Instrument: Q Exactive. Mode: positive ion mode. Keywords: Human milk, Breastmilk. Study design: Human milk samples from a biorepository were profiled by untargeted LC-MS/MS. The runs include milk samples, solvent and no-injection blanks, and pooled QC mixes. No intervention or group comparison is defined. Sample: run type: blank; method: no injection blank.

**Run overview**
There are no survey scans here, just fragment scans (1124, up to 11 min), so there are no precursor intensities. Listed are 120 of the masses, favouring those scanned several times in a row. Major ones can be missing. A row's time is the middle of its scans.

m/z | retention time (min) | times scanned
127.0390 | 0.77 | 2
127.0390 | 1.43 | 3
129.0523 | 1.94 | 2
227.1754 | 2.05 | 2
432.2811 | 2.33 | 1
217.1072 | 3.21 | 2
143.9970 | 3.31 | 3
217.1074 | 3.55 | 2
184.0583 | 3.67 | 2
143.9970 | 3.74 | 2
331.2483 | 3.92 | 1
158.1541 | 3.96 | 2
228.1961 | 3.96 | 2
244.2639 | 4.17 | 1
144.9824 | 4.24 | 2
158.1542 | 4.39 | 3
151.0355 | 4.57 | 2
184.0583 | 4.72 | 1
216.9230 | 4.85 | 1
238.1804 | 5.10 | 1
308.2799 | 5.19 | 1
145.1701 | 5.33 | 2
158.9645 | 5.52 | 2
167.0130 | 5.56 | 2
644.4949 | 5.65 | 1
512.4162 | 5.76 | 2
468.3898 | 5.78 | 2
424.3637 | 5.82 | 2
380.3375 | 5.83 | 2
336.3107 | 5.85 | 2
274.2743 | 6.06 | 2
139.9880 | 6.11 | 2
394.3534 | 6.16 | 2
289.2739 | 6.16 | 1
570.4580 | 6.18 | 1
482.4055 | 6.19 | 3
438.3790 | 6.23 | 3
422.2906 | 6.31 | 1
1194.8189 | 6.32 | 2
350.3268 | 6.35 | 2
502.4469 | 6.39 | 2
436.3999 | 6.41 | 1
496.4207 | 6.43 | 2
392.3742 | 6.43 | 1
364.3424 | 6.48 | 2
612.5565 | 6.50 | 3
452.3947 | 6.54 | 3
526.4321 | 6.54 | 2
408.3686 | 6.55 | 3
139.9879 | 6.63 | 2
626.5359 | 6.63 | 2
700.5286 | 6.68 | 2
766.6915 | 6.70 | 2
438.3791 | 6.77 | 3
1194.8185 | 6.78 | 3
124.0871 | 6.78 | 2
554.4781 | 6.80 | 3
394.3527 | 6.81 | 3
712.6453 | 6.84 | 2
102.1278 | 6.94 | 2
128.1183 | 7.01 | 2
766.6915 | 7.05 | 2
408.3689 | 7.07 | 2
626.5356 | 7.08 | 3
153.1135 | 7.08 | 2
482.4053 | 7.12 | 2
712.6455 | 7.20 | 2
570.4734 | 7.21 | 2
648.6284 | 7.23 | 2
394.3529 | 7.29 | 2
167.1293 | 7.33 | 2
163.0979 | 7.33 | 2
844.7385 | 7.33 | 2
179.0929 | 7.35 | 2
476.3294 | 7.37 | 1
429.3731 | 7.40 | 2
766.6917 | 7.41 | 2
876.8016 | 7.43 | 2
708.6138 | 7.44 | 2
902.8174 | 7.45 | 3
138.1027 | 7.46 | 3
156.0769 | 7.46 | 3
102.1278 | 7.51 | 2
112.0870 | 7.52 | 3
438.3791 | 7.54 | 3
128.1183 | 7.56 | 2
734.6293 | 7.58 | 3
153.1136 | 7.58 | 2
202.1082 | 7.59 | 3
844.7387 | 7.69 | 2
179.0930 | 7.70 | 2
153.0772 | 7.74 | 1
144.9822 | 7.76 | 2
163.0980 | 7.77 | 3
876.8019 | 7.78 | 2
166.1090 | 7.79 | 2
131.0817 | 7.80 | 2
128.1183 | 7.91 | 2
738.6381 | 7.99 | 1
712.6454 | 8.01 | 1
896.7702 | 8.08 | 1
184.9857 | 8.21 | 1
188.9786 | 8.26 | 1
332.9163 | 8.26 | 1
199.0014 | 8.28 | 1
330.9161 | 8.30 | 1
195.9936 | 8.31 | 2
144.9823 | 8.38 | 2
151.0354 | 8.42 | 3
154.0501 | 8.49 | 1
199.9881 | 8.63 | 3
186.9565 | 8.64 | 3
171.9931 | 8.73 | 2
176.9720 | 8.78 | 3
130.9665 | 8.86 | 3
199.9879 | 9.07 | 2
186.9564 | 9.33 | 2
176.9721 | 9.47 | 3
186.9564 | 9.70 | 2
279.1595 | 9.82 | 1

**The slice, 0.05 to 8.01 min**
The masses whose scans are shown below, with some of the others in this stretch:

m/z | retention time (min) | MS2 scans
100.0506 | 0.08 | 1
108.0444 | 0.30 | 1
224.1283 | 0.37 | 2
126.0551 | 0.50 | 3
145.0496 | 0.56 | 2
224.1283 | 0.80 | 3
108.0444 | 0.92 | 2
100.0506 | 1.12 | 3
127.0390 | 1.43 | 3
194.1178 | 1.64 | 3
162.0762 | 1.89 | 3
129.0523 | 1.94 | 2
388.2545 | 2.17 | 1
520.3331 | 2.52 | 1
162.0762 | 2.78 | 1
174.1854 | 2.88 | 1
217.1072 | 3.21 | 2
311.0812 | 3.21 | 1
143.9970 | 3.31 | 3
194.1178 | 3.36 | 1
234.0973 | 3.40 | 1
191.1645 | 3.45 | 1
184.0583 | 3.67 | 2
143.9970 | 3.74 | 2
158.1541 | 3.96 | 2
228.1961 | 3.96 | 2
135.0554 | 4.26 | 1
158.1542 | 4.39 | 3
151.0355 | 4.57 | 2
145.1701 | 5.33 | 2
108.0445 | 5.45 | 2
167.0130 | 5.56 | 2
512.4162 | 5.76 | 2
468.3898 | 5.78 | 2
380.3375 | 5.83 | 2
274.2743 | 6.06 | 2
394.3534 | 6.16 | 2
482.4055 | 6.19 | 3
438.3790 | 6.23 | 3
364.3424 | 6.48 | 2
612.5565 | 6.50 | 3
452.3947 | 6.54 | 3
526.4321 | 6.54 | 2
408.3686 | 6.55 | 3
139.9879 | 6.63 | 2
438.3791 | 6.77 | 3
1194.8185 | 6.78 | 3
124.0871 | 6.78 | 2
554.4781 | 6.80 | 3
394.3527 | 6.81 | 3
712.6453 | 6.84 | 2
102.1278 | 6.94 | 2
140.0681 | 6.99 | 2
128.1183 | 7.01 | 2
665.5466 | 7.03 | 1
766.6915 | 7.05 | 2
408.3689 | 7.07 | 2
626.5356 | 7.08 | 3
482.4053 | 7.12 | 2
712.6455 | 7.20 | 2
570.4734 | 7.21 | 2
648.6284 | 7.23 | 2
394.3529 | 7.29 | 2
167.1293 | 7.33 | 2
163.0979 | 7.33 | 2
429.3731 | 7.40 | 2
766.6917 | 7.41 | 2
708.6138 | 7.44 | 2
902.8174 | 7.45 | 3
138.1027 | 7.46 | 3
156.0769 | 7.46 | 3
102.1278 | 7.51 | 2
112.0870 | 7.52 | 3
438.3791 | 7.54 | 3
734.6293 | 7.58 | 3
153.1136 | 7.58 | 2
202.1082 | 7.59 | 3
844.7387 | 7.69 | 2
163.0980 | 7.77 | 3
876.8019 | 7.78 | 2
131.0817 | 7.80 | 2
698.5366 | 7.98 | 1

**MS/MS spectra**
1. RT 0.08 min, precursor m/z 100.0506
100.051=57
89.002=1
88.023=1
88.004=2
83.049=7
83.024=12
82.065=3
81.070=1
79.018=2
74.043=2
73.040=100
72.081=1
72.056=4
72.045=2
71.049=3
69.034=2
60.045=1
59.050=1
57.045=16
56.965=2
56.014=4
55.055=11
C3H6N3O+; most likely C3H5N3O as [M+H]+. No structure assigned. Confidence 0.98.
Chance of each structure for C3H5N3O [M+H]+: cyanomethylurea, N#CCNC(N)=O: 0.13 | 5-amino-1H-imidazol-4-ol, Nc1[nH]cnc1O: 0.07 | N=C1OC(=N)C1N (in silico): 0.06 | 4-amino-1,3-dihydroimidazol-2-one, Nc1c[nH]c(=O)[nH]1: 0.05 | 2,5-dihydro-1H-1,3,5-triazin-6-one, O=C1NC=NCN1: 0.05 | not listed: 0.64
Peak assignments: 100.051 = precursor | 83.024 = C3H3N2O+ (NH3 lost) | 73.040 = C2H5N2O+ (HCN lost) | 57.045 = C2H5N2+ (HNCO lost) | 56.014 = C2H2NO+ (CH4N2 lost)

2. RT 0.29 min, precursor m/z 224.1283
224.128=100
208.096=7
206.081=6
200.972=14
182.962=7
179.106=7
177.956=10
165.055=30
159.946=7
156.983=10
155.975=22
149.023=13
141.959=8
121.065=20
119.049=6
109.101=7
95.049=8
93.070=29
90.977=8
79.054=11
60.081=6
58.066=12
Ion formula C12H18NO3+; adduct and structure open. Confidence 1.00.
Peak assignments: 224.128 = precursor | 208.096 = C11H14NO3+ (CH4 lost) | 179.106 = C11H15O2+ (CH3NO lost) | 165.055 = C9H9O3+ (C3H9N lost) | 121.065 = C8H9O+ | 119.049 = C8H7O+ | 109.101 = C8H13+ | 95.049 = C6H7O+ | 93.070 = C7H9+ | 79.054 = C6H7+ | 60.081 = C3H10N+ | 58.066 = C3H8N+

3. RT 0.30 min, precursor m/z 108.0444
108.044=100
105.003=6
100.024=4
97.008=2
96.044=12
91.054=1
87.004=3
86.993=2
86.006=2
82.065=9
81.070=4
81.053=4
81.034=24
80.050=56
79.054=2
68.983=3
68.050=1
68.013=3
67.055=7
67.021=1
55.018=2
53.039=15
Ion formula C6H6NO+; adduct and structure open. Confidence 0.99.
Chance of each structure: 3-amino-4-hydroxycyclohexa-2,5-dien-1-one, NC1=CC(=O)C=CC1O as [M+H-H2O]+: 0.18 | Pyridine-3-carbaldehyde, O=Cc1cccnc1 as [M+H]+: 0.05 | not listed: 0.77
Peak assignments: 108.044 = precursor | 81.034 = C5H5O+ (HCN lost) | 80.050 = C5H6N+ (CO lost) | 68.013 = C3H2NO+ (C3H4 lost) | 55.018 = C3H3O+ (C3H3N lost) | 53.039 = C4H5+ (C2HNO lost)

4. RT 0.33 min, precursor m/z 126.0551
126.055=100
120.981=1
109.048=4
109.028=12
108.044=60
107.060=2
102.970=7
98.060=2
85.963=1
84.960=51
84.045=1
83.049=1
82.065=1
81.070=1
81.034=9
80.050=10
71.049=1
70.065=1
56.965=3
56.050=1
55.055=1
C6H8NO2+; most likely C6H7NO2 as [M+H]+. No structure assigned. Confidence 0.96.
Chance of each structure for C6H7NO2 [M+H]+: 4-aminobenzene-1,3-diol, Nc1ccc(O)cc1O: 0.11 | 4-Aminocatechol, Nc1ccc(O)c(O)c1: 0.11 | 3-aminobenzene-1,2-diol, Nc1cccc(O)c1O: 0.07 | 2-aminobenzene-1,3-diol, Nc1c(O)cccc1O: 0.05 | aminohydroquinone, Nc1cc(O)ccc1O: 0.04 | not listed: 0.62
Peak assignments: 126.055 = precursor | 109.028 = C6H5O2+ (NH3 lost) | 108.044 = C6H6NO+ (H2O lost) | 81.034 = C5H5O+ (CH3NO lost) | 80.050 = C5H6N+ (CH2O2 lost)

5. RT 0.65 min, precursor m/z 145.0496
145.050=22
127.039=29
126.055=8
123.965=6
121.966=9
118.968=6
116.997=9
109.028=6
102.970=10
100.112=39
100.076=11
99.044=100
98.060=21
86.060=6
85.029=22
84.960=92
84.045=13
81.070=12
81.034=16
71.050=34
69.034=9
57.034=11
Ion formula C6H9O4+; adduct and structure open. Confidence 1.00.
Peak assignments: 145.050 = precursor | 127.039 = C6H7O3+ (H2O lost) | 109.028 = C6H5O2+ (2 H2O lost) | 99.044 = C5H7O2+ (CH2O2 lost) | 85.029 = C4H5O2+ (C2H4O2 lost) | 81.034 = C5H5O+ (CH2O2 + H2O lost) | 71.050 = C4H7O+ (C2H2O3 lost) | 69.034 = C4H5O+ (C2H4O3 lost) | 57.034 = C3H5O+ (C3H4O3 lost)

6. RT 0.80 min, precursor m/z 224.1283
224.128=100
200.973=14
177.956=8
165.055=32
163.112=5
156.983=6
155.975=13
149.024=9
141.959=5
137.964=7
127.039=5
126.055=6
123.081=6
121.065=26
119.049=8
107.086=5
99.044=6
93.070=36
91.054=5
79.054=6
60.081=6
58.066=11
Ion formula C12H18NO3+; adduct and structure open. Confidence 1.00.
Peak assignments: 224.128 = precursor | 165.055 = C9H9O3+ (C3H9N lost) | 163.112 = C11H15O+ (CH3NO2 lost) | 127.039 = C6H7O3+ (C6H11N lost) | 126.055 = C6H8NO2+ (C6H10O lost) | 123.081 = C8H11O+ | 121.065 = C8H9O+ | 119.049 = C8H7O+ | 107.086 = C8H11+ | 99.044 = C5H7O2+ | 93.070 = C7H9+ | 91.054 = C7H7+ | 79.054 = C6H7+ | 60.081 = C3H10N+ | 58.066 = C3H8N+

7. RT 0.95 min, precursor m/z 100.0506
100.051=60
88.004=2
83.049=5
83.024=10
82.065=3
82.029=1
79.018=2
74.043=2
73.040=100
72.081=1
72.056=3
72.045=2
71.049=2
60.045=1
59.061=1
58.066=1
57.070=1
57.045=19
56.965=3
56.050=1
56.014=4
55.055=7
C3H6N3O+; most likely C3H5N3O as [M+H]+. No structure assigned. Confidence 0.98.
Chance of each structure for C3H5N3O [M+H]+: cyanomethylurea, N#CCNC(N)=O: 0.13 | 5-amino-1H-imidazol-4-ol, Nc1[nH]cnc1O: 0.07 | N=C1OC(=N)C1N (in silico): 0.06 | 4-amino-1,3-dihydroimidazol-2-one, Nc1c[nH]c(=O)[nH]1: 0.05 | 2,5-dihydro-1H-1,3,5-triazin-6-one, O=C1NC=NCN1: 0.05 | not listed: 0.64
Peak assignments: 100.051 = precursor | 83.024 = C3H3N2O+ (NH3 lost) | 73.040 = C2H5N2O+ (HCN lost) | 57.045 = C2H5N2+ (HNCO lost) | 56.014 = C2H2NO+ (CH4N2 lost)

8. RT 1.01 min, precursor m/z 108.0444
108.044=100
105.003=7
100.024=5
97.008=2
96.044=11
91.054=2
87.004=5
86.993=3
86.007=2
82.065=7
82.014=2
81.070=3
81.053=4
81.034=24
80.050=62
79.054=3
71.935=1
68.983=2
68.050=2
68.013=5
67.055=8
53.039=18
Ion formula C6H6NO+; adduct and structure open. Confidence 0.99.
Chance of each structure: 3-amino-4-hydroxycyclohexa-2,5-dien-1-one, NC1=CC(=O)C=CC1O as [M+H-H2O]+: 0.18 | Pyridine-3-carbaldehyde, O=Cc1cccnc1 as [M+H]+: 0.05 | not listed: 0.77
Peak assignments: 108.044 = precursor | 81.034 = C5H5O+ (HCN lost) | 80.050 = C5H6N+ (CO lost) | 68.013 = C3H2NO+ (C3H4 lost) | 53.039 = C4H5+ (C2HNO lost)

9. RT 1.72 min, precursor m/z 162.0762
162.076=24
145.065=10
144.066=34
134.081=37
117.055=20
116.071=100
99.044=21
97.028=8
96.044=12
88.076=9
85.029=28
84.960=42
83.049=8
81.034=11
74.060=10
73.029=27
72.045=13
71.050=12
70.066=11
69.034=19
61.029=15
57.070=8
Ion formula C6H12NO4+; adduct and structure open. Confidence 1.00.
Peak assignments: 162.076 = precursor | 144.066 = C6H10NO3+ (H2O lost) | 134.081 = C5H12NO3+ (CO lost) | 117.055 = C5H9O3+ (CH3NO lost) | 116.071 = C5H10NO2+ (CH2O2 lost) | 99.044 = C5H7O2+ (CH5NO2 lost) | 97.028 = C5H5O2+ | 96.044 = C5H6NO+ | 88.076 = C4H10NO+ (C2H2O3 lost) | 85.029 = C4H5O2+ (C2H7NO2 lost) | 83.049 = C5H7O+ (CH5NO3 lost) | 81.034 = C5H5O+ | 74.060 = C3H8NO+ (C3H4O3 lost) | 73.029 = C3H5O2+ (C3H7NO2 lost) | 72.045 = C3H6NO+ (C3H6O3 lost) | 71.050 = C4H7O+ (C2H5NO3 lost) | 70.066 = C4H8N+ (C2H4O4 lost) | 69.034 = C4H5O+ (C2H7NO3 lost) | 61.029 = C2H5O2+ | 57.070 = C4H9+

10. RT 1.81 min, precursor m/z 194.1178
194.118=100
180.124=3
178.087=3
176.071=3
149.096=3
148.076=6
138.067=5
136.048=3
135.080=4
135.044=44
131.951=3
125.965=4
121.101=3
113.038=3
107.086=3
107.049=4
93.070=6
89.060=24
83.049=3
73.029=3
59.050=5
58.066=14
Ion formula C11H16NO2+; adduct and structure open. Confidence 0.99.
Peak assignments: 194.118 = precursor | 178.087 = C10H12NO2+ (CH4 lost) | 149.096 = C10H13O+ (CH3NO lost) | 148.076 = C9H10NO+ (C2H6O lost) | 135.080 = C9H11O+ (C2H5NO lost) | 135.044 = C8H7O2+ (C3H9N lost) | 121.101 = C9H13+ (C2H3NO2 lost) | 113.038 = C9H5+ | 107.086 = C8H11+ (C3H5NO2 lost) | 107.049 = C7H7O+ (C4H9NO lost) | 93.070 = C7H9+ | 83.049 = C5H7O+ | 73.029 = C3H5O2+ | 59.050 = C3H7O+ | 58.066 = C3H8N+

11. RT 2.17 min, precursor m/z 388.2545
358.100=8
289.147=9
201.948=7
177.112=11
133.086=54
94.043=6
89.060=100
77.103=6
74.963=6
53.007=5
Octaethylene glycol, OCCOCCOCCOCCOCCOCCOCCOCCO or a close isomer (C16H34O9, [M+NH4]+). Confidence 0.90.
Chance of each structure for C16H34O9 [M+NH4]+: Octaethylene glycol, OCCOCCOCCOCCOCCOCCOCCOCCO: 0.48 | not listed: 0.52
Peak assignments: 177.112 = C8H17O4+ | 133.086 = C6H13O3+ | 89.060 = C4H9O2+

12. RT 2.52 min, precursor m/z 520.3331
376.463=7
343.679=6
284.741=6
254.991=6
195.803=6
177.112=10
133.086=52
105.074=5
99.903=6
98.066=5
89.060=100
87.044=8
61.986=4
undecaethylene glycol, OCCOCCOCCOCCOCCOCCOCCOCCOCCOCCOCCO; C22H46O12, [M+NH4]+. No standard was run. Confidence 0.93.
Chance of each structure for C22H46O12 [M+NH4]+: undecaethylene glycol, OCCOCCOCCOCCOCCOCCOCCOCCOCCOCCOCCO: 0.93 | not listed: 0.07
Peak assignments: 177.112 = C8H17O4+ | 133.086 = C6H13O3+ | 89.060 = C4H9O2+ | 87.044 = C4H7O2+

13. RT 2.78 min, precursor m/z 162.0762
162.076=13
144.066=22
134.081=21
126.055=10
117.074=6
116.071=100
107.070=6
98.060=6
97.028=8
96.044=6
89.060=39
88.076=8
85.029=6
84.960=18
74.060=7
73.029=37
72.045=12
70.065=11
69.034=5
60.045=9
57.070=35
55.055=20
Ion formula C6H12NO4+; adduct and structure open. Confidence 1.00.
Peak assignments: 162.076 = precursor | 144.066 = C6H10NO3+ (H2O lost) | 134.081 = C5H12NO3+ (CO lost) | 126.055 = C6H8NO2+ (2 H2O lost) | 116.071 = C5H10NO2+ (CH2O2 lost) | 107.070 = C4H11O3+ (C2HNO lost) | 98.060 = C5H8NO+ (CH2O2 + H2O lost) | 97.028 = C5H5O2+ | 96.044 = C5H6NO+ | 89.060 = C4H9O2+ (C2H3NO2 lost) | 88.076 = C4H10NO+ (C2H2O3 lost) | 85.029 = C4H5O2+ (C2H7NO2 lost) | 74.060 = C3H8NO+ (C3H4O3 lost) | 73.029 = C3H5O2+ (C3H7NO2 lost) | 72.045 = C3H6NO+ (C3H6O3 lost) | 70.065 = C4H8N+ (C2H4O4 lost) | 69.034 = C4H5O+ (C2H7NO3 lost) | 60.045 = C2H6NO+ | 57.070 = C4H9+ | 55.055 = C4H7+

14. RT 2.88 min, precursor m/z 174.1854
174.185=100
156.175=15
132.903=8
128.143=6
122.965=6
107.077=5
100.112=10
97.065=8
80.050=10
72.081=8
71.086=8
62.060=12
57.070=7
C10H24NO+; most likely C10H23NO as [M+H]+. No structure assigned. Confidence 0.96.
Chance of each structure for C10H23NO [M+H]+: 2-(octan-3-ylamino)ethanol, CCCCCC(CC)NCCO: 0.16 | 1-(octan-3-ylamino)ethanol, CCCCCC(CC)NC(C)O: 0.06 | 2-(octan-2-ylamino)ethanol, CCCCCCC(C)NCCO: 0.04 | N-ethyl-N-octylhydroxylamine, CCCCCCCCN(O)CC: 0.03 | not listed: 0.71
Peak assignments: 174.185 = precursor | 156.175 = C10H22N+ (H2O lost) | 128.143 = C8H18N+ (C2H6O lost) | 100.112 = C6H14N+ (C4H10O lost) | 72.081 = C4H10N+ | 71.086 = C5H11+ | 62.060 = C2H8NO+ | 57.070 = C4H9+

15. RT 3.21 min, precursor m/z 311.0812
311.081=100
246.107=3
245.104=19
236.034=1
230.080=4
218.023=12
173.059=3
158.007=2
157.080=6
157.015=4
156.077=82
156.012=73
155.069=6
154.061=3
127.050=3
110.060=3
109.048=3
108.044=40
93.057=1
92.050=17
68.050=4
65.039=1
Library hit: Sulfadimethoxine; C12H14N4O4S; [M+H]+; COc1cc(NS(=O)(=O)c2ccc(N)cc2)nc(OC)n1. The isomer Sulfadoxine (COc1ncnc(NS(=O)(=O)c2ccc(N)cc2)c1OC) fits about as well.
Peak assignments: 311.081 = precursor | 245.104 = C12H13N4O2+ (H2O2S lost) | 218.023 = C6H8N3O4S+ (C6H7N lost) | 156.077 = C6H10N3O2+ | 156.012 = C6H6NO2S+ | 154.061 = C6H8N3O2+ | 127.050 = C5H7N2O2+ | 110.060 = C6H8NO+ | 108.044 = C6H6NO+ | 92.050 = C6H6N+ | 65.039 = C5H5+

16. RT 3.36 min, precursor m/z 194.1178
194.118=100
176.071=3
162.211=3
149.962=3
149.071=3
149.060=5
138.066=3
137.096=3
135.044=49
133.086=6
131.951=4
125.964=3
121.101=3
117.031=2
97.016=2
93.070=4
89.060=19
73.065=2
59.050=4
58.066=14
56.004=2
Ion formula C11H16NO2+; adduct and structure open. Confidence 0.99.
Chance of each structure: (3-carboxyphenyl)methyl-trimethylazanium, C[N+](C)(C)Cc1cccc(C(=O)O)c1 as [M]+: 0.22 | (4-carboxyphenyl)methyl-trimethylazanium, C[N+](C)(C)Cc1ccc(C(=O)O)cc1 as [M]+: 0.17 | 1,3-Benzodioxolylbutanamine, CCC(N)Cc1ccc2c(c1)OCO2 as [M+H]+: 0.11 | C[N+](C)(C)CC(=O)c1ccc(O)cc1 as [M]+ (in silico): 0.03 | not listed: 0.47
Peak assignments: 194.118 = precursor | 149.060 = C9H9O2+ (C2H7N lost) | 137.096 = C9H13O+ (C2H3NO lost) | 135.044 = C8H7O2+ (C3H9N lost) | 121.101 = C9H13+ (C2H3NO2 lost) | 93.070 = C7H9+ | 73.065 = C4H9O+ | 59.050 = C3H7O+ | 58.066 = C3H8N+

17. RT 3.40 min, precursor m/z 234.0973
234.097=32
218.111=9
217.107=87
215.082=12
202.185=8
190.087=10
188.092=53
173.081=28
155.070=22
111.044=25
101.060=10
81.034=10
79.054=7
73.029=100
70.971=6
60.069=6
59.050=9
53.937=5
Ion formula C9H16NO6+; adduct and structure open. Confidence 0.97.
Chance of each structure for C9H15NO6 [M+H]+: 2-[bis(2-formyloxyethyl)amino]ethyl formate, O=COCCN(CCOC=O)CCOC=O: 0.17 | 2-[(1-carboxy-2-methylpropyl)amino]butanedioic acid, CC(C)C(NC(CC(=O)O)C(=O)O)C(=O)O: 0.04 | 2-[[(1S)-1-carboxyethyl]amino]hexanedioic acid, CC(NC(CCCC(=O)O)C(=O)O)C(=O)O: 0.03 | not listed: 0.76
Peak assignments: 234.097 = precursor | 188.092 = C8H14NO4+ (CH2O2 lost) | 173.081 = C8H13O4+ (CH3NO2 lost) | 155.070 = C8H11O3+ (CH5NO3 lost) | 111.044 = C6H7O2+ | 101.060 = C5H9O2+ | 81.034 = C5H5O+ | 79.054 = C6H7+ | 73.029 = C3H5O2+ | 59.050 = C3H7O+

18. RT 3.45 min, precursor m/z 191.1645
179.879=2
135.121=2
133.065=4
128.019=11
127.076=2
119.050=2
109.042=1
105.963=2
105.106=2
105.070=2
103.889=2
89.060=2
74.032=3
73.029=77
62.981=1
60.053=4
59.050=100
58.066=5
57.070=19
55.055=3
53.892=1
C10H23O3+; most likely C10H22O3 as [M+H]+. No structure assigned. Confidence 0.96. Class: Organooxygen compounds.
Chance of each structure for C10H22O3 [M+H]+: 1-(1-butoxypropan-2-yloxy)propan-2-ol, CCCCOCC(C)OCC(C)O: 0.22 | 2-(2-butoxypropoxy)propan-1-ol, CCCCOC(C)COC(C)CO: 0.06 | 3-(3-butoxypropoxy)propan-1-ol, CCCCOCCCOCCCO (in silico): 0.04 | not listed: 0.68
Peak assignments: 73.029 = C3H5O2+ | 59.050 = C3H7O+ | 57.070 = C4H9+

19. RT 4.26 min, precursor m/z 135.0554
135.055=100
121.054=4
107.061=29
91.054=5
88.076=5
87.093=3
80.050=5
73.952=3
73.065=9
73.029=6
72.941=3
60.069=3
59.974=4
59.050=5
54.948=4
Ion formula C7H7N2O+; adduct and structure open.

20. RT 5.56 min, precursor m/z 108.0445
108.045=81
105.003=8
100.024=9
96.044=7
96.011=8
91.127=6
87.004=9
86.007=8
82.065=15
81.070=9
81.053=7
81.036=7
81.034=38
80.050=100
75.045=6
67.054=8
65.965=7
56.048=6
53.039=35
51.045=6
Ion formula C6H6NO+; adduct and structure open. A better scan would help confirm this. Confidence 0.98.
Peak assignments: 108.045 = precursor | 81.034 = C5H5O+ (HCN lost) | 80.050 = C5H6N+ (CO lost) | 53.039 = C4H5+ (C2HNO lost)

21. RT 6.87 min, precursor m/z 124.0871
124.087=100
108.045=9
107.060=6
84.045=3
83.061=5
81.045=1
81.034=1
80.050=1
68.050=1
Ion formula C6H10N3+; adduct and structure open. Confidence 1.00.
Peak assignments: 124.087 = precursor | 107.060 = C6H7N2+ (NH3 lost) | 83.061 = C4H7N2+ (C2H3N lost) | 81.045 = C4H5N2+ (C2H5N lost) | 80.050 = C5H6N+ (CH4N2 lost) | 68.050 = C4H6N+ (C2H4N2 lost)

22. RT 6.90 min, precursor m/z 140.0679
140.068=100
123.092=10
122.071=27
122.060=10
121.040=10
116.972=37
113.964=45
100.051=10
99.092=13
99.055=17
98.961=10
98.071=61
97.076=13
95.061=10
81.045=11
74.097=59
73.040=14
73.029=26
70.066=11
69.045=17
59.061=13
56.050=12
Fragments with one fitting formula: 100.051 C3H6N3O+, 99.055 C4H7N2O+, 98.071 C4H8N3+, 95.061 C5H7N2+, 81.045 C4H5N2+, 73.040 C2H5N2O+, 73.029 C3H5O2+, 70.066 C4H8N+, 69.045 C3H5N2+. Possible markers: 70.066 (proline immonium).

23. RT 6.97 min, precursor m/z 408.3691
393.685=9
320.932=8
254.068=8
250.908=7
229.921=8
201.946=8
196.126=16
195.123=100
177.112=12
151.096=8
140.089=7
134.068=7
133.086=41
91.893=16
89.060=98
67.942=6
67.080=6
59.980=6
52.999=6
Tentatively 2-[2-[2-(2-tetradecoxyethoxy)ethoxy]ethoxy]ethanol, CCCCCCCCCCCCCCOCCOCCOCCOCCO or a related isomer (C22H46O5, [M+NH4]+). A better scan would help confirm this. Confidence 0.59.
Peak assignments: 195.123 = C8H19O5+ | 151.096 = C6H15O4+

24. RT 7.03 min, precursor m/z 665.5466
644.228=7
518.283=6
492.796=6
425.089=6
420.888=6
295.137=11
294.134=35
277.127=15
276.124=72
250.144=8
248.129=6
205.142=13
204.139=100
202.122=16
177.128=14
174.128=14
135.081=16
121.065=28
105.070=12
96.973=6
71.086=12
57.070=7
Candidate ion formulas, none certain: C39H73N2O6+, score 0.72. Under C39H73N2O6+: fragment formulas: 294.134 C15H20NO5+, 276.124 C15H18NO4+, 250.144 C14H20NO3+, 248.129 C14H18NO3+, 204.139 C13H18NO+, 202.122 C13H16NO+, 177.128 C12H17O+, 174.128 C12H16N+, 135.081 C9H11O+, 121.065 C8H9O+, 105.070 C8H9+, 71.086 C5H11+, 57.070 C4H9+.

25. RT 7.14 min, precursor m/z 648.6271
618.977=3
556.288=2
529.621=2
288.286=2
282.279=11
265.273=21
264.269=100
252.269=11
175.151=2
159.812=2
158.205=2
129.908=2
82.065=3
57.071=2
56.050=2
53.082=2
Tentatively the lipid Cer 42:2;O2 (C42H81NO3, [M+H]+). Confidence 0.60.
Peak assignments: 282.279 = C18H36NO+ | 264.269 = C18H34N+ | 252.269 = C17H34N+

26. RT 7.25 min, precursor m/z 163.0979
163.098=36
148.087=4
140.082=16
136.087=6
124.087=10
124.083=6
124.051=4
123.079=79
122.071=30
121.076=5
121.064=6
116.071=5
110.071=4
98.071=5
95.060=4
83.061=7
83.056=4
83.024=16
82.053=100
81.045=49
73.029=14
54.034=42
Ion formula C8H11N4+; adduct and structure open. Confidence 1.00.
Peak assignments: 163.098 = precursor | 136.087 = C7H10N3+ (HCN lost) | 124.087 = C6H10N3+ (C2HN lost) | 123.079 = C6H9N3+• | 122.071 = C6H8N3+ (C2H3N lost) | 121.076 = C7H9N2+ (CH2N2 lost) | 98.071 = C4H8N3+ (C4H3N lost) | 95.060 = C5H7N2+ (C3H4N2 lost) | 83.061 = C4H7N2+ (C4H4N2 lost) | 81.045 = C4H5N2+ (C4H6N2 lost) | 54.034 = C3H4N+

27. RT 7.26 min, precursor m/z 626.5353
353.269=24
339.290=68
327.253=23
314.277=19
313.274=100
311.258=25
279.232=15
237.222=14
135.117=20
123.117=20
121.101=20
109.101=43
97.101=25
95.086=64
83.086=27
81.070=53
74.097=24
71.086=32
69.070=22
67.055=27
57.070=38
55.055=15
Ion formula C37H72NO6+; adduct and structure open. Confidence 1.00.
Peak assignments: 353.269 = C21H37O4+ | 339.290 = C21H39O3+ | 327.253 = C19H35O4+ | 313.274 = C19H37O3+ | 311.258 = C19H35O3+ | 279.232 = C18H31O2+ | 237.222 = C16H29O+ | 135.117 = C10H15+ | 123.117 = C9H15+ | 121.101 = C9H13+ | 109.101 = C8H13+ | 97.101 = C7H13+ | 95.086 = C7H11+ | 83.086 = C6H11+ | 81.070 = C6H9+ | 71.086 = C5H11+ | 69.070 = C5H9+ | 67.055 = C5H7+ | 57.070 = C4H9+ | 55.055 = C4H7+

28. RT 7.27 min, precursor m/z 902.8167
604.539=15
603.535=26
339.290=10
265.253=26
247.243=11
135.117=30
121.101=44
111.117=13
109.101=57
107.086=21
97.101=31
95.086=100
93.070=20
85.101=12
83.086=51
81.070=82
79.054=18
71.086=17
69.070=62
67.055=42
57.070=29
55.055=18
Level 3: TG 54:3 | C57H104O6 | [M+NH4]+. Only the total of carbons and double bonds is known.
Peak assignments: 603.535 = C39H71O4+ | 339.290 = C21H39O3+ | 265.253 = C18H33O+ | 247.243 = C18H31+ | 135.117 = C10H15+ | 121.101 = C9H13+ | 111.117 = C8H15+ | 109.101 = C8H13+ | 107.086 = C8H11+ | 97.101 = C7H13+ | 95.086 = C7H11+ | 93.070 = C7H9+ | 85.101 = C6H13+ | 83.086 = C6H11+ | 81.070 = C6H9+ | 79.054 = C6H7+ | 71.086 = C5H11+ | 69.070 = C5H9+ | 67.055 = C5H7+ | 57.070 = C4H9+ | 55.055 = C4H7+

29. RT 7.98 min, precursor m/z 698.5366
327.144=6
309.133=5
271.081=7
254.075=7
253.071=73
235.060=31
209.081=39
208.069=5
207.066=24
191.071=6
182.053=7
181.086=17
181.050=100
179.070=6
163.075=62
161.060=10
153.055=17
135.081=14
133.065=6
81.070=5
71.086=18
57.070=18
Fragments with one fitting formula: 153.055 C8H9O3+, 135.081 C9H11O+, 71.086 C5H11+.

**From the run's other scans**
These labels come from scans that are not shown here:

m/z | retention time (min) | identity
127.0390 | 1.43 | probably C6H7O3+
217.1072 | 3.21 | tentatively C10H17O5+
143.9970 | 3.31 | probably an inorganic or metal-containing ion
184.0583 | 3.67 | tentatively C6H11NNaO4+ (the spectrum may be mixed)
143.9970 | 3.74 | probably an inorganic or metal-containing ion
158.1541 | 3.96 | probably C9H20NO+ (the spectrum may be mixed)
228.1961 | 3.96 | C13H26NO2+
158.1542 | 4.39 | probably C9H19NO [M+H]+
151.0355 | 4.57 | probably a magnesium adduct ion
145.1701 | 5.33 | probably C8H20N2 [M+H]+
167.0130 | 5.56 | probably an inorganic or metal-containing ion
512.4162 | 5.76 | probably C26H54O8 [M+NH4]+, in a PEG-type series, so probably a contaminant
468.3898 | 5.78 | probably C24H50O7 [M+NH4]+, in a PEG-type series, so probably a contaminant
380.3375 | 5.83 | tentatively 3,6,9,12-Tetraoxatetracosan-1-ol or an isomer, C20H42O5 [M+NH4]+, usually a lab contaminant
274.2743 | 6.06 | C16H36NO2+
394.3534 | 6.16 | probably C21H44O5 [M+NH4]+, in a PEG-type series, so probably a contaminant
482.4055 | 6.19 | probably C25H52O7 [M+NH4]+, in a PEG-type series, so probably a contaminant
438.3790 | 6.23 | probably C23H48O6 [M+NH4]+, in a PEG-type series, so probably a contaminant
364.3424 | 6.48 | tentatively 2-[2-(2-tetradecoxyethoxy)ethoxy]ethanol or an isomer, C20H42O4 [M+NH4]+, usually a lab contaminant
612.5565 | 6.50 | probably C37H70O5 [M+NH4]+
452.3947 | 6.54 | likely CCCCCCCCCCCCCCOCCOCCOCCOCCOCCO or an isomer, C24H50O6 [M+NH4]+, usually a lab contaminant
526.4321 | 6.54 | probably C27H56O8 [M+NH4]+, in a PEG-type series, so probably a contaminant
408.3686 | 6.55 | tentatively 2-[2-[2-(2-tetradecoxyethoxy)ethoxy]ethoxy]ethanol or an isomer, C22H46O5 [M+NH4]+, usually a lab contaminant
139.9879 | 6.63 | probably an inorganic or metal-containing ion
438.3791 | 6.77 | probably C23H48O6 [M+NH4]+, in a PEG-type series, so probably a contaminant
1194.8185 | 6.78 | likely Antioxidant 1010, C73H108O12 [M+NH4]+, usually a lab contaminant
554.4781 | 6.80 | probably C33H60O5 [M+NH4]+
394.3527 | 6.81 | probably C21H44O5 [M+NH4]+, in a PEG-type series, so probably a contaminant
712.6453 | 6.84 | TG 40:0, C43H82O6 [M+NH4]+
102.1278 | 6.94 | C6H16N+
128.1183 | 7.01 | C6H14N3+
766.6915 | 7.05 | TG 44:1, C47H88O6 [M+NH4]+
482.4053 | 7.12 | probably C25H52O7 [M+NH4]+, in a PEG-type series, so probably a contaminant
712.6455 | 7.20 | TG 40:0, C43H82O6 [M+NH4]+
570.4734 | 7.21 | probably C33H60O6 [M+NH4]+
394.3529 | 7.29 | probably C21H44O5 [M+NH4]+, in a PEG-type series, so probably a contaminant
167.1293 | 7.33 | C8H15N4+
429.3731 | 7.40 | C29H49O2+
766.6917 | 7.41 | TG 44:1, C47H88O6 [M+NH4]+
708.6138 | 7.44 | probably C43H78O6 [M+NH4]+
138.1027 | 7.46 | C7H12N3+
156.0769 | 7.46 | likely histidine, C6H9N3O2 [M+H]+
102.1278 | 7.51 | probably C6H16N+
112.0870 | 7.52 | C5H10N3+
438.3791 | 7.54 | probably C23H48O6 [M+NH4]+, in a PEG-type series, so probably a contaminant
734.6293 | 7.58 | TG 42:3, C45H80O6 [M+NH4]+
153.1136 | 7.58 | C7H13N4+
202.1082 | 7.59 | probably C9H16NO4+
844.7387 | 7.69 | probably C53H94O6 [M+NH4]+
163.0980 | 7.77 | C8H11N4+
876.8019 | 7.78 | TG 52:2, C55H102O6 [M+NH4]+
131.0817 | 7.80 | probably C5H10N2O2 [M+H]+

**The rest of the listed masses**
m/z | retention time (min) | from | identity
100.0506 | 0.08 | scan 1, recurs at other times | probably C3H5N3O [M+H]+ (perhaps background, or a peak's tail)
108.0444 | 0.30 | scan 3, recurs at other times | C6H6NO+ (perhaps background, or a peak's tail)
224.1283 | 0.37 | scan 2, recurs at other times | C12H18NO3+ (perhaps background, or a peak's tail)
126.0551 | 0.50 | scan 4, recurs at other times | probably C6H7NO2 [M+H]+ (perhaps background, or a peak's tail)
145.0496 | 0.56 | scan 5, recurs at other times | C6H9O4+ (perhaps background, or a peak's tail)
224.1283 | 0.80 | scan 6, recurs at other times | C12H18NO3+ (perhaps background, or a peak's tail)
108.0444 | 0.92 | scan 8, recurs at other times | C6H6NO+ (perhaps background, or a peak's tail)
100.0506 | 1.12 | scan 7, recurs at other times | probably C3H5N3O [M+H]+ (perhaps background, or a peak's tail)
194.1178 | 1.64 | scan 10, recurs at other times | C11H16NO2+ (perhaps background, or a peak's tail)
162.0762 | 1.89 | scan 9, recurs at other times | C6H12NO4+ (perhaps background, or a peak's tail)
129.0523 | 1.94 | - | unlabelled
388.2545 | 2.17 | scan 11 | Octaethylene glycol or an isomer, C16H34O9 [M+NH4]+, usually a lab contaminant
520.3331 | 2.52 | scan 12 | undecaethylene glycol, C22H46O12 [M+NH4]+, usually a lab contaminant
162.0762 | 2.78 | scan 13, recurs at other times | C6H12NO4+ (perhaps background, or a peak's tail)
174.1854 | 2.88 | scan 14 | probably C10H23NO [M+H]+
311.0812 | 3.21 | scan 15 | putatively Sulfadimethoxine or an isomer, C12H14N4O4S [M+H]+, often an added standard
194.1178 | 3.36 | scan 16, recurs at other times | C11H16NO2+ (perhaps background, or a peak's tail)
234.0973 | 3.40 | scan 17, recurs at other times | C9H16NO6+ (perhaps background, or a peak's tail)
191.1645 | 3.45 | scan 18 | probably C10H22O3 [M+H]+
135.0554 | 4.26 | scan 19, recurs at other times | probably C7H7N2O+ (perhaps background, or a peak's tail)
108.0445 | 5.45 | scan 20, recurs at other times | probably C6H6NO+ (perhaps background, or a peak's tail)
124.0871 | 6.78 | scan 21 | C6H10N3+
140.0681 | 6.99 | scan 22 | unlabelled
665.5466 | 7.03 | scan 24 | unlabelled
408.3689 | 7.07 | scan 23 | tentatively 2-[2-[2-(2-tetradecoxyethoxy)ethoxy]ethoxy]ethanol or an isomer, C22H46O5 [M+NH4]+, usually a lab contaminant
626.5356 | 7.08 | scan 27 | C37H72NO6+
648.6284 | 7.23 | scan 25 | tentatively Cer 42:2;O2, C42H81NO3 [M+H]+
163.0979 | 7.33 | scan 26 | C8H11N4+
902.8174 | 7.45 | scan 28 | TG 54:3, C57H104O6 [M+NH4]+
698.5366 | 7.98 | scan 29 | unlabelled